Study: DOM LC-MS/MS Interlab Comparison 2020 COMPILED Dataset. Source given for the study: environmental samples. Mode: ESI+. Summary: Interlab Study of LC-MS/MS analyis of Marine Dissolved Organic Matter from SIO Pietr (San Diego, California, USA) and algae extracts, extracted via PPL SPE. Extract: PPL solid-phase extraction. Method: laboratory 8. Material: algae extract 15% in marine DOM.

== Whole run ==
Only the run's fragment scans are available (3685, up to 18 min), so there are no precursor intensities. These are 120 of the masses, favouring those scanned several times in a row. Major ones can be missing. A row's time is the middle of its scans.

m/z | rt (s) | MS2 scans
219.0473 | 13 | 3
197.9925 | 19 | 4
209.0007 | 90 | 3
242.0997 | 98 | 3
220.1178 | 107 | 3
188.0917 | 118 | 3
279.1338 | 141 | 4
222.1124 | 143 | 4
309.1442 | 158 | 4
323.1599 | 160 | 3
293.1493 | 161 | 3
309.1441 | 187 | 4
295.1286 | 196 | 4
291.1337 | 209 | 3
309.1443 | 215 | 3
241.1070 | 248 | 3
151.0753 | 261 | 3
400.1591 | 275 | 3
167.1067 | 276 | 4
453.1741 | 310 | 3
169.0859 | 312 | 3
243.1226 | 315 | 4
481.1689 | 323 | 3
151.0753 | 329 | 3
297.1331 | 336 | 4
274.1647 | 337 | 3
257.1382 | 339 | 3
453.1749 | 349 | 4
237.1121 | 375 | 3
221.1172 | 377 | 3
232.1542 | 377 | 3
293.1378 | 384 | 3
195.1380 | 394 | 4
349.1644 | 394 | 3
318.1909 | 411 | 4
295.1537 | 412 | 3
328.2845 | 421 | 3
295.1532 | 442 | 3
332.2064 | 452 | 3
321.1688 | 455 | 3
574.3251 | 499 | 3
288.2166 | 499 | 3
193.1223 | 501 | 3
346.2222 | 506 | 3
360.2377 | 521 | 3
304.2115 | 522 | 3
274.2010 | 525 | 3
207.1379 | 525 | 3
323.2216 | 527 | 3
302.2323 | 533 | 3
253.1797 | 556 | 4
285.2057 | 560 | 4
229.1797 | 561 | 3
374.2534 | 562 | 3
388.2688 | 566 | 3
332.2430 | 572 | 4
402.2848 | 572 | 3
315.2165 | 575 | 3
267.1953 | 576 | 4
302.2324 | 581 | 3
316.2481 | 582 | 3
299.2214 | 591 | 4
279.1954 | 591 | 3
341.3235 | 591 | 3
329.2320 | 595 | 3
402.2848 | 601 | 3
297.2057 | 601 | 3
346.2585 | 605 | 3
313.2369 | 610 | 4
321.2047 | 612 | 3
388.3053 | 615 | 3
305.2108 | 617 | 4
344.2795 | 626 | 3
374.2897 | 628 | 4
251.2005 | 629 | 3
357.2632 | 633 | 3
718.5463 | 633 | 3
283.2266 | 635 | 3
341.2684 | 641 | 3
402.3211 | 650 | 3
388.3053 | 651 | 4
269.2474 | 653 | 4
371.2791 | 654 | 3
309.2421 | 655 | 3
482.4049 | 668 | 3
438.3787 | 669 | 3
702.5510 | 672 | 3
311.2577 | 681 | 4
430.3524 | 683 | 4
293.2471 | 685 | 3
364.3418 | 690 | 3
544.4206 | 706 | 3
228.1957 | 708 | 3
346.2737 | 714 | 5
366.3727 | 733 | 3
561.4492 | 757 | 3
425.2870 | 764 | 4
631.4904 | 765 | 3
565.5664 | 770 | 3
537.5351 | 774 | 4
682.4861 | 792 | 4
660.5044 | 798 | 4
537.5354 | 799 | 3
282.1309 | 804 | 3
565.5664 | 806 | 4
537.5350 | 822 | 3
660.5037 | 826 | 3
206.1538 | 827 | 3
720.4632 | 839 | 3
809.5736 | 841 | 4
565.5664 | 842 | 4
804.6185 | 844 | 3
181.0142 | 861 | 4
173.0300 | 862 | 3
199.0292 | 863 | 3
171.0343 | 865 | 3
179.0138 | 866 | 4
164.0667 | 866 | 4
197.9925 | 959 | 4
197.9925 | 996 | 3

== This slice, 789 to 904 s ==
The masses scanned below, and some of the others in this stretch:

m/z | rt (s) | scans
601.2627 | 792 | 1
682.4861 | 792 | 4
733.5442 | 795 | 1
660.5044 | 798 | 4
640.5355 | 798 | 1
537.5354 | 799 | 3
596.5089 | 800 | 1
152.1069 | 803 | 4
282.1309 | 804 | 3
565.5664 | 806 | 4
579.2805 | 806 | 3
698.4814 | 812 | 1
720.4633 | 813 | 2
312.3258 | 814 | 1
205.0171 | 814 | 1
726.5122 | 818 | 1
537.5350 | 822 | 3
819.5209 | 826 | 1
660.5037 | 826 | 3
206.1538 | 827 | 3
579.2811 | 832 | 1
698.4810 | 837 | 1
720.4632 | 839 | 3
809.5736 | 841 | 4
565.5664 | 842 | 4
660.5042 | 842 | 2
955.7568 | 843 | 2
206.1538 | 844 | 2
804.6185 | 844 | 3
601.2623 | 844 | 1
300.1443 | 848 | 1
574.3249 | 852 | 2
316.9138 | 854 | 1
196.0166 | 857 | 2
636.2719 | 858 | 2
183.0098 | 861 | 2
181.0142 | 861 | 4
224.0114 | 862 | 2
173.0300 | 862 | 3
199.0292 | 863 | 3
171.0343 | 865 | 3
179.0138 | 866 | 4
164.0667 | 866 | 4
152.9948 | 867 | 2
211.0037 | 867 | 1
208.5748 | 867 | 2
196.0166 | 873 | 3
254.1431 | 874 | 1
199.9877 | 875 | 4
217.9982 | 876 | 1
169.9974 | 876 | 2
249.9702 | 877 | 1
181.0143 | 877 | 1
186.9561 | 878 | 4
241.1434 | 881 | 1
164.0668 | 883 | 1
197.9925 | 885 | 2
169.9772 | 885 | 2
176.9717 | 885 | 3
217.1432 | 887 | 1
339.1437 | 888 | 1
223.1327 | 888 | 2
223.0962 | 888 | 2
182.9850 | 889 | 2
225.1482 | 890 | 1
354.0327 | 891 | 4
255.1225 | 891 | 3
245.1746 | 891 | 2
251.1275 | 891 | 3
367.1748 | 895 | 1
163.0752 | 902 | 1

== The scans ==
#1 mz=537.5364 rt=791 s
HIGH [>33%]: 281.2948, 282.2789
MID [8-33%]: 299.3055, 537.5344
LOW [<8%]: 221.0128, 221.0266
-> Likely N-[2-(hexadecanoylamino)ethyl]hexadecanamide, CCCCCCCCCCCCCCCC(=O)NCCNC(=O)CCCCCCCCCCCCCCC or a close isomer (C34H68N2O2, [M+H]+). Class: Fatty Acyls.
Fragment ions: m/z 281.2948 C18H37N2+; m/z 282.2789 C18H36NO+; m/z 299.3055 C18H39N2O+; m/z 537.5344 C34H69N2O2+ (precursor)

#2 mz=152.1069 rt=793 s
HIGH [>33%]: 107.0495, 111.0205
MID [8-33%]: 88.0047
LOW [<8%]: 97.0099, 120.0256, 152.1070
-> Tentative composition C9H14NO+. Much of the strong signal is not assigned to this ion.

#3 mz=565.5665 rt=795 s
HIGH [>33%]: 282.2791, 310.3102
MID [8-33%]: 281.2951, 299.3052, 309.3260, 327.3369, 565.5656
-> Likely N-[2-(hexadecanoylamino)ethyl]octadecanamide, CCCCCCCCCCCCCCCCCC(=O)NCCNC(=O)CCCCCCCCCCCCCCC or a close isomer (C36H72N2O2, [M+H]+). Class: Fatty Acyls.
Fragment ions: m/z 281.2951 C18H37N2+; m/z 282.2791 C18H36NO+; m/z 310.3102 C20H40NO+; m/z 327.3369 C20H43N2O+; m/z 565.5656 C36H73N2O2+ (precursor)

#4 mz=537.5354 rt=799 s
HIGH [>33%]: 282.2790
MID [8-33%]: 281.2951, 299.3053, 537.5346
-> Likely N-[2-(hexadecanoylamino)ethyl]hexadecanamide, CCCCCCCCCCCCCCCC(=O)NCCNC(=O)CCCCCCCCCCCCCCC or a close isomer (C34H68N2O2, [M+H]+). Class: Fatty Acyls.
Fragment ions: m/z 281.2951 C18H37N2+; m/z 282.2790 C18H36NO+; m/z 537.5346 C34H69N2O2+ (precursor)

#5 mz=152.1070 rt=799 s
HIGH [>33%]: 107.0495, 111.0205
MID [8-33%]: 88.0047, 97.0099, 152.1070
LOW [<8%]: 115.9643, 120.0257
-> Tentative composition C9H14NO+. Much of the strong signal is not assigned to this ion.

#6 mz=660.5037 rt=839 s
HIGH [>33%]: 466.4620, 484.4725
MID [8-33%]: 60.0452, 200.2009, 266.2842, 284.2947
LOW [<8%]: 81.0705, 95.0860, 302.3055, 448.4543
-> Likely formula C36H69NO9 ([M+H]+, ion C36H70NO9+). Class: Sphingolipids.
Fragment ions: m/z 60.0452 C2H6NO+; m/z 81.0705 C6H9+; m/z 95.0860 C7H11+; m/z 200.2009 C12H26NO+; m/z 266.2842 C18H36N+; m/z 284.2947 C18H38NO+; m/z 302.3055 C18H40NO2+; m/z 466.4620 C30H60NO2+; m/z 484.4725 C30H62NO3+
Candidates for C36H69NO9 [M+H]+, with the chance of each: CCCCCCCCCCCCCCCC(O)C(COC1OC(C(=O)O)C(O)C(O)C1O)NC(=O)CCCCCCCCCCC (in silico): 0.20; none of these: 0.80

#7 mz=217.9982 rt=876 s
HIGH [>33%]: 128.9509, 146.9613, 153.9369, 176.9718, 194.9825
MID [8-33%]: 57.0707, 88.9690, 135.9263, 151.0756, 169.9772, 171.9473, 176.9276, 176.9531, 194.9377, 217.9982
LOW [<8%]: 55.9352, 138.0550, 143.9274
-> Reads as inorganic or metal-containing ion.

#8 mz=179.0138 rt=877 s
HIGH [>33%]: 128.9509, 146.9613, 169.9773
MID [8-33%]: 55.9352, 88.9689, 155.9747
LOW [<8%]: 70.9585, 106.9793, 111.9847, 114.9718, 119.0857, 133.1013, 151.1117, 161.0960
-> Reads as inorganic or metal-containing ion.

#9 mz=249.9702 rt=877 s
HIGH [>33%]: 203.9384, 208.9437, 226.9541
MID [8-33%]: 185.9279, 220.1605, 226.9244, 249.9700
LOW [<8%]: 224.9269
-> Reads as inorganic or metal-containing ion.

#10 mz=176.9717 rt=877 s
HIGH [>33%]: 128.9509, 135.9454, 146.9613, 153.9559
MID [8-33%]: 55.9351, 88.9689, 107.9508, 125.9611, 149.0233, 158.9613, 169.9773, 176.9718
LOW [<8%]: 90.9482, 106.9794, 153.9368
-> Reads as inorganic or metal-containing ion.

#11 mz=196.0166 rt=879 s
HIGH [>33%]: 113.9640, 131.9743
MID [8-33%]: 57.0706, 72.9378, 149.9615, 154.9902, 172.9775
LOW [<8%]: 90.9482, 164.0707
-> Reads as inorganic or metal-containing ion.

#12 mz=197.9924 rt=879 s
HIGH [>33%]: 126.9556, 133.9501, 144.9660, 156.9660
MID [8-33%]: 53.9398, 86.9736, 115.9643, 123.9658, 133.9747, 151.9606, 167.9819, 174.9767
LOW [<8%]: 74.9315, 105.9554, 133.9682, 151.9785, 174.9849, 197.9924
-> Reads as inorganic or metal-containing ion.

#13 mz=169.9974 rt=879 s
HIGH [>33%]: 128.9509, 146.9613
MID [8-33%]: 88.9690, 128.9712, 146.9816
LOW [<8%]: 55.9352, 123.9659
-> Reads as inorganic or metal-containing ion.

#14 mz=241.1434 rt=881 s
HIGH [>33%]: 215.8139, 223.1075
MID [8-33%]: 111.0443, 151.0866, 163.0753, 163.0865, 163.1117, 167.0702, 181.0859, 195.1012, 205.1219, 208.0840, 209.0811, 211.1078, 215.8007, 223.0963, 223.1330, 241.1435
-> Likely formula C13H20O4 ([M+H]+, ion C13H21O4+). Much of the strong signal is not assigned to this ion.

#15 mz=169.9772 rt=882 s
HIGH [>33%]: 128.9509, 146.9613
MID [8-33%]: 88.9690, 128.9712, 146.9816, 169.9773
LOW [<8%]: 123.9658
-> Reads as inorganic or metal-containing ion.

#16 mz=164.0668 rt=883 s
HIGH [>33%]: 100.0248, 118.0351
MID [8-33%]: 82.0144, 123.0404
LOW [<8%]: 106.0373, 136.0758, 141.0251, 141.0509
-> Probably not a sample metabolite as such: magnesium adduct ion, MgC6H10N3O+.

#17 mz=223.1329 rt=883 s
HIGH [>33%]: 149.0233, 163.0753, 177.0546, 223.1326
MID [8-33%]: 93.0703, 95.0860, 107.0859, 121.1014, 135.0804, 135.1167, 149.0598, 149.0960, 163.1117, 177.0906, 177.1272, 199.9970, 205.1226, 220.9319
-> Likely formula C13H18O3 ([M+H]+, ion C13H19O3+).
Fragment ions: m/z 93.0703 C7H9+; m/z 95.0860 C7H11+; m/z 107.0859 C8H11+; m/z 121.1014 C9H13+; m/z 135.0804 C9H11O+ (loss of C4H8O2); m/z 135.1167 C10H15+ (loss of C3H4O3); m/z 149.0598 C9H9O2+ (loss of C4H10O); m/z 149.0960 C10H13O+ (loss of C3H6O2); m/z 163.0753 C10H11O2+ (loss of C3H8O); m/z 163.1117 C11H15O+ (loss of C2H4O2); m/z 177.0906 C11H13O2+ (loss of C2H6O); m/z 177.1272 C12H17O+ (loss of CH2O2); m/z 205.1226 C13H17O2+ (loss of H2O); m/z 223.1326 C13H19O3+ (precursor)

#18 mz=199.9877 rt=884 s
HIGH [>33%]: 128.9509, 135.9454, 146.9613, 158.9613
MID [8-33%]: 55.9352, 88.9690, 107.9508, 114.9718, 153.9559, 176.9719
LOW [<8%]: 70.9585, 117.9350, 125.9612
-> Reads as inorganic or metal-containing ion.

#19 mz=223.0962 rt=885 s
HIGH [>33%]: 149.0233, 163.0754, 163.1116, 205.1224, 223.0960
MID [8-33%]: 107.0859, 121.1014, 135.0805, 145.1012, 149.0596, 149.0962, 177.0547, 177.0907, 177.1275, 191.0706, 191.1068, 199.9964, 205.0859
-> [M+H]+ of C12H14O4; a weak lead is Diethyl phthalate, CCOC(=O)c1ccccc1C(=O)OCC or something close to it.
Fragment ions: m/z 107.0859 C8H11+; m/z 121.1014 C9H13+; m/z 135.0805 C9H11O+ (loss of C3H4O3); m/z 145.1012 C11H13+ (loss of CH2O4); m/z 149.0233 C8H5O3+ (loss of C4H10O); m/z 149.0596 C9H9O2+ (loss of C3H6O2); m/z 149.0962 C10H13O+ (loss of C2H2O3); m/z 163.0754 C10H11O2+ (loss of C2H4O2); m/z 177.0547 C10H9O3+ (loss of C2H6O); m/z 177.0907 C11H13O2+ (loss of CH2O2); m/z 191.0706 C11H11O3+ (loss of CH4O); m/z 205.0859 C12H13O3+ (loss of H2O); m/z 223.0960 C12H15O4+ (precursor)
Candidates for C12H14O4 [M+H]+, with the chance of each: Diethyl phthalate, CCOC(=O)c1ccccc1C(=O)OCC: 0.35; none of these: 0.65

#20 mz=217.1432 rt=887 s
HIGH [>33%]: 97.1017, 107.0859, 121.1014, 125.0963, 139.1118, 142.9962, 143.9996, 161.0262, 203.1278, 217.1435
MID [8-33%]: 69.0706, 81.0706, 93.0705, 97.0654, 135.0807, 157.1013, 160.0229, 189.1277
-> The ion is C11H21O4+. Possibly formed in the source.
Fragment ions: m/z 69.0706 C5H9+; m/z 81.0706 C6H9+; m/z 93.0705 C7H9+; m/z 97.0654 C6H9O+; m/z 97.1017 C7H13+; m/z 107.0859 C8H11+; m/z 121.1014 C9H13+; m/z 125.0963 C8H13O+ (loss of C3H8O3); m/z 135.0807 C9H11O+; m/z 139.1118 C9H15O+ (loss of C2H6O3); m/z 203.1278 C10H19O4+ (loss of CH2); m/z 217.1435 C11H21O4+ (precursor)

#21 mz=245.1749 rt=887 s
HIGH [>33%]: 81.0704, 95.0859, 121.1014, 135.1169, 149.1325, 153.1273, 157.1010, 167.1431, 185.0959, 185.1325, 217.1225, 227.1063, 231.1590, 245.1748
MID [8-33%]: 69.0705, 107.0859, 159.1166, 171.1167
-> Likely formula C13H24O4 ([M+H]+, ion C13H25O4+).
Fragment ions: m/z 69.0705 C5H9+; m/z 81.0704 C6H9+; m/z 95.0859 C7H11+; m/z 107.0859 C8H11+; m/z 121.1014 C9H13+; m/z 135.1169 C10H15+; m/z 149.1325 C11H17+; m/z 153.1273 C10H17O+ (loss of C3H8O3); m/z 157.1010 C12H13+; m/z 159.1166 C12H15+; m/z 167.1431 C11H19O+ (loss of C2H6O3); m/z 231.1590 C12H23O4+ (loss of CH2); m/z 245.1748 C13H25O4+ (precursor)

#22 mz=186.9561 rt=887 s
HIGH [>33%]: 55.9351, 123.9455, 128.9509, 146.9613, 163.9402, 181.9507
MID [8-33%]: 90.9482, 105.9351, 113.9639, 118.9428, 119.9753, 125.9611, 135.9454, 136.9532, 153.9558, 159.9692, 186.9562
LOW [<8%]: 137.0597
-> Reads as inorganic or metal-containing ion.

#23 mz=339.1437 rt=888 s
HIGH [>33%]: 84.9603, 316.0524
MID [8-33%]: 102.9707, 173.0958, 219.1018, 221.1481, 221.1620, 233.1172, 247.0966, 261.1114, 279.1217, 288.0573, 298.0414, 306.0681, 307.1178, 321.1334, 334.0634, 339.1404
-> Tentative composition C17H23O7+. The call may need more than this one scan. Much of the strong signal is not assigned to this ion.

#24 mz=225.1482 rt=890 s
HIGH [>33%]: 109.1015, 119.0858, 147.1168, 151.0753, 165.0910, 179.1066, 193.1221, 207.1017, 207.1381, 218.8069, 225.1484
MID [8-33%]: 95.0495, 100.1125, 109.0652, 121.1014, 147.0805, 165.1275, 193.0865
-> Likely formula C13H20O3 ([M+H]+, ion C13H21O3+).
Fragment ions: m/z 95.0495 C6H7O+; m/z 109.0652 C7H9O+; m/z 109.1015 C8H13+; m/z 119.0858 C9H11+; m/z 121.1014 C9H13+; m/z 147.0805 C10H11O+; m/z 147.1168 C11H15+ (loss of C2H6O3); m/z 151.0753 C9H11O2+ (loss of C4H10O); m/z 165.0910 C10H13O2+ (loss of C3H8O); m/z 165.1275 C11H17O+ (loss of C2H4O2); m/z 179.1066 C11H15O2+ (loss of C2H6O); m/z 193.1221 C12H17O2+ (loss of CH4O); m/z 207.1381 C13H19O2+ (loss of H2O); m/z 225.1484 C13H21O3+ (precursor)

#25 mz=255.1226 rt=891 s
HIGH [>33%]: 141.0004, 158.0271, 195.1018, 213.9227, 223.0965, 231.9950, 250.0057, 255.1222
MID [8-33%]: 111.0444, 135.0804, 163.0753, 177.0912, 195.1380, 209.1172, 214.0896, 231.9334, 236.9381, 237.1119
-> The ion is C13H19O5+. Another ion of the same compound would help confirm this.
Fragment ions: m/z 111.0444 C6H7O2+; m/z 135.0804 C9H11O+; m/z 163.0753 C10H11O2+ (loss of C3H8O3); m/z 177.0912 C11H13O2+ (loss of C2H6O3); m/z 195.1018 C11H15O3+ (loss of C2H4O2); m/z 209.1172 C12H17O3+ (loss of CH2O2); m/z 223.0965 C12H15O4+ (loss of CH4O); m/z 237.1119 C13H17O4+ (loss of H2O); m/z 255.1222 C13H19O5+ (precursor)

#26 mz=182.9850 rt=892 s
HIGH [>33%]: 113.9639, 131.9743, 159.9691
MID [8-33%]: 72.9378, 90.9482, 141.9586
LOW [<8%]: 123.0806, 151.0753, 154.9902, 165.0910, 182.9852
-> Reads as inorganic or metal-containing ion.

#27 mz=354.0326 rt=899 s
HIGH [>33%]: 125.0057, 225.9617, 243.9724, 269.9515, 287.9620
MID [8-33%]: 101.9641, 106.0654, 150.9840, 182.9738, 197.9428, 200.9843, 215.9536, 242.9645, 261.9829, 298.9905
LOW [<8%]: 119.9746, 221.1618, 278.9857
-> Reads as inorganic or metal-containing ion.

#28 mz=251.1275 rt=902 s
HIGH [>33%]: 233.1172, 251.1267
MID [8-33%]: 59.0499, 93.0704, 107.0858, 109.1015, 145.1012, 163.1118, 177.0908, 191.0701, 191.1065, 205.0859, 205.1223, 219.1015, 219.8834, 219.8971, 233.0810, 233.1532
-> Precursor loses H2O to 233.1172, CH4O to 219.1015, CH2O2 to 205.1223, C2H4O2 to 191.1065. By mass alone: 163.1118 C11H15O+, 145.1012 C11H13+, 109.1015 C8H13+, 107.0858 C8H11+, 93.0704 C7H9+. No confident formula. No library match.

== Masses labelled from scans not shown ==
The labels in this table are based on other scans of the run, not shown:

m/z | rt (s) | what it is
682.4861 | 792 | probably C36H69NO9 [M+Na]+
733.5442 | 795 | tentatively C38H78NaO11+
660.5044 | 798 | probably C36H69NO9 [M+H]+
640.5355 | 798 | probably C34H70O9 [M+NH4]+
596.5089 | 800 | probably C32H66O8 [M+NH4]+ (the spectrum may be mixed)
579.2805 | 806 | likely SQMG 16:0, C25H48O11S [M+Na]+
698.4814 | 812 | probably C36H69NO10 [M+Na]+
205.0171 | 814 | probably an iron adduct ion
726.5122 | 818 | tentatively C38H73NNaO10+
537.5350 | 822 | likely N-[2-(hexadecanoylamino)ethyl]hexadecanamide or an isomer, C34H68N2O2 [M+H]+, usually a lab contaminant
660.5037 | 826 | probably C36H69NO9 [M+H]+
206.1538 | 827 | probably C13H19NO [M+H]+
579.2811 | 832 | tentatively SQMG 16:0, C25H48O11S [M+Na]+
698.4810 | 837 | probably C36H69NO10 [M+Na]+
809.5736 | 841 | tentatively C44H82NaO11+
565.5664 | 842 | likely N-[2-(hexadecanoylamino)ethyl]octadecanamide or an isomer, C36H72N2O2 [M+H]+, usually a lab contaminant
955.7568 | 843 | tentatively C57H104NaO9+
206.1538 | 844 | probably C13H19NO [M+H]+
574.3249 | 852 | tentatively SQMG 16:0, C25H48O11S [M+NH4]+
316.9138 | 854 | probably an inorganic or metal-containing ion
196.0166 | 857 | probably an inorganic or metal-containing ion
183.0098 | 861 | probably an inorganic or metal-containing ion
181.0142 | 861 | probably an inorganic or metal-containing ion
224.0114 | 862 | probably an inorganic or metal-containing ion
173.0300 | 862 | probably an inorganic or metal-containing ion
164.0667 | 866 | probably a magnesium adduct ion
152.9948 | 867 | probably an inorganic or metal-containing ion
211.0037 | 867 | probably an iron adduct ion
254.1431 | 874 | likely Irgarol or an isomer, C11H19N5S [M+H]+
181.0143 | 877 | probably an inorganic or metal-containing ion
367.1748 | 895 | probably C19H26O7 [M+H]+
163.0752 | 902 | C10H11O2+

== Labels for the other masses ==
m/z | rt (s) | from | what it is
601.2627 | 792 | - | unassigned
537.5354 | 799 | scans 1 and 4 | likely N-[2-(hexadecanoylamino)ethyl]hexadecanamide or an isomer, C34H68N2O2 [M+H]+, usually a lab contaminant
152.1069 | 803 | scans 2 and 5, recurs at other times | tentatively C9H14NO+ (the spectrum may be mixed) (perhaps background, or a peak's tail)
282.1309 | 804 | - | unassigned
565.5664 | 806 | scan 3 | likely N-[2-(hexadecanoylamino)ethyl]octadecanamide or an isomer, C36H72N2O2 [M+H]+, usually a lab contaminant
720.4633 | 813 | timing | probably [M+2Na-H]+ of the molecule that gives 698.4814 (C36H69NO10)
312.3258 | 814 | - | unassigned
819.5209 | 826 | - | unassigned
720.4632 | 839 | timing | probably [M+2Na-H]+ of the molecule that gives 698.4810 (C36H69NO10)
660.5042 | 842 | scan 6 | probably C36H69NO9 [M+H]+
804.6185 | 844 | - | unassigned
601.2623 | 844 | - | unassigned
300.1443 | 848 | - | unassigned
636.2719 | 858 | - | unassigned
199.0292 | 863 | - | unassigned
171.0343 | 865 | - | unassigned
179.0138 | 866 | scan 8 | probably an inorganic or metal-containing ion
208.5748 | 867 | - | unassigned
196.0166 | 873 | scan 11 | probably an inorganic or metal-containing ion
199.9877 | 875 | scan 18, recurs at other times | probably an inorganic or metal-containing ion (perhaps background, or a peak's tail)
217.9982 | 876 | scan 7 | probably an inorganic or metal-containing ion
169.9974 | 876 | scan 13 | probably an inorganic or metal-containing ion
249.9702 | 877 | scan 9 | probably an inorganic or metal-containing ion
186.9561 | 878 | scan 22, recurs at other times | probably an inorganic or metal-containing ion (perhaps background, or a peak's tail)
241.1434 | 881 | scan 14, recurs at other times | probably C13H20O4 [M+H]+ (the spectrum may be mixed) (perhaps background, or a peak's tail)
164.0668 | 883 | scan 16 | probably a magnesium adduct ion
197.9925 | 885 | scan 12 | probably an inorganic or metal-containing ion
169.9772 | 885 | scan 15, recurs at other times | probably an inorganic or metal-containing ion (perhaps background, or a peak's tail)
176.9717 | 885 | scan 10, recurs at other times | probably an inorganic or metal-containing ion (perhaps background, or a peak's tail)
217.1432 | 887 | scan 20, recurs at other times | C11H21O4+ (perhaps background, or a peak's tail)
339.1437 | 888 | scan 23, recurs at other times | tentatively C17H23O7+ (the spectrum may be mixed) (perhaps background, or a peak's tail)
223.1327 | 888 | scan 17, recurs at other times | probably C13H18O3 [M+H]+ (perhaps background, or a peak's tail)
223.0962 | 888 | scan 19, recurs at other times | tentatively Diethyl phthalate or an isomer, C12H14O4 [M+H]+, usually a lab contaminant (perhaps background, or a peak's tail)
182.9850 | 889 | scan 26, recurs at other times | probably an inorganic or metal-containing ion (perhaps background, or a peak's tail)
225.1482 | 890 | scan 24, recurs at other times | probably C13H20O3 [M+H]+ (perhaps background, or a peak's tail)
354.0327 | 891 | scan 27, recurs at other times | probably an inorganic or metal-containing ion (perhaps background, or a peak's tail)
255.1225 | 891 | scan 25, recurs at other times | probably C13H19O5+ (perhaps background, or a peak's tail)
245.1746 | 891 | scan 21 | probably C13H24O4 [M+H]+
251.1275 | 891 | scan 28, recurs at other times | unassigned (perhaps background, or a peak's tail)

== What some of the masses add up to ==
- At 812 s, 2 masses probably come from one molecule, C36H69NO10: 698.4814 [M+Na]+ and 720.4633 [M+2Na-H]+.
- At 837 s, 2 masses probably come from one molecule, C36H69NO10: 698.4810 [M+Na]+ and 720.4632 [M+2Na-H]+.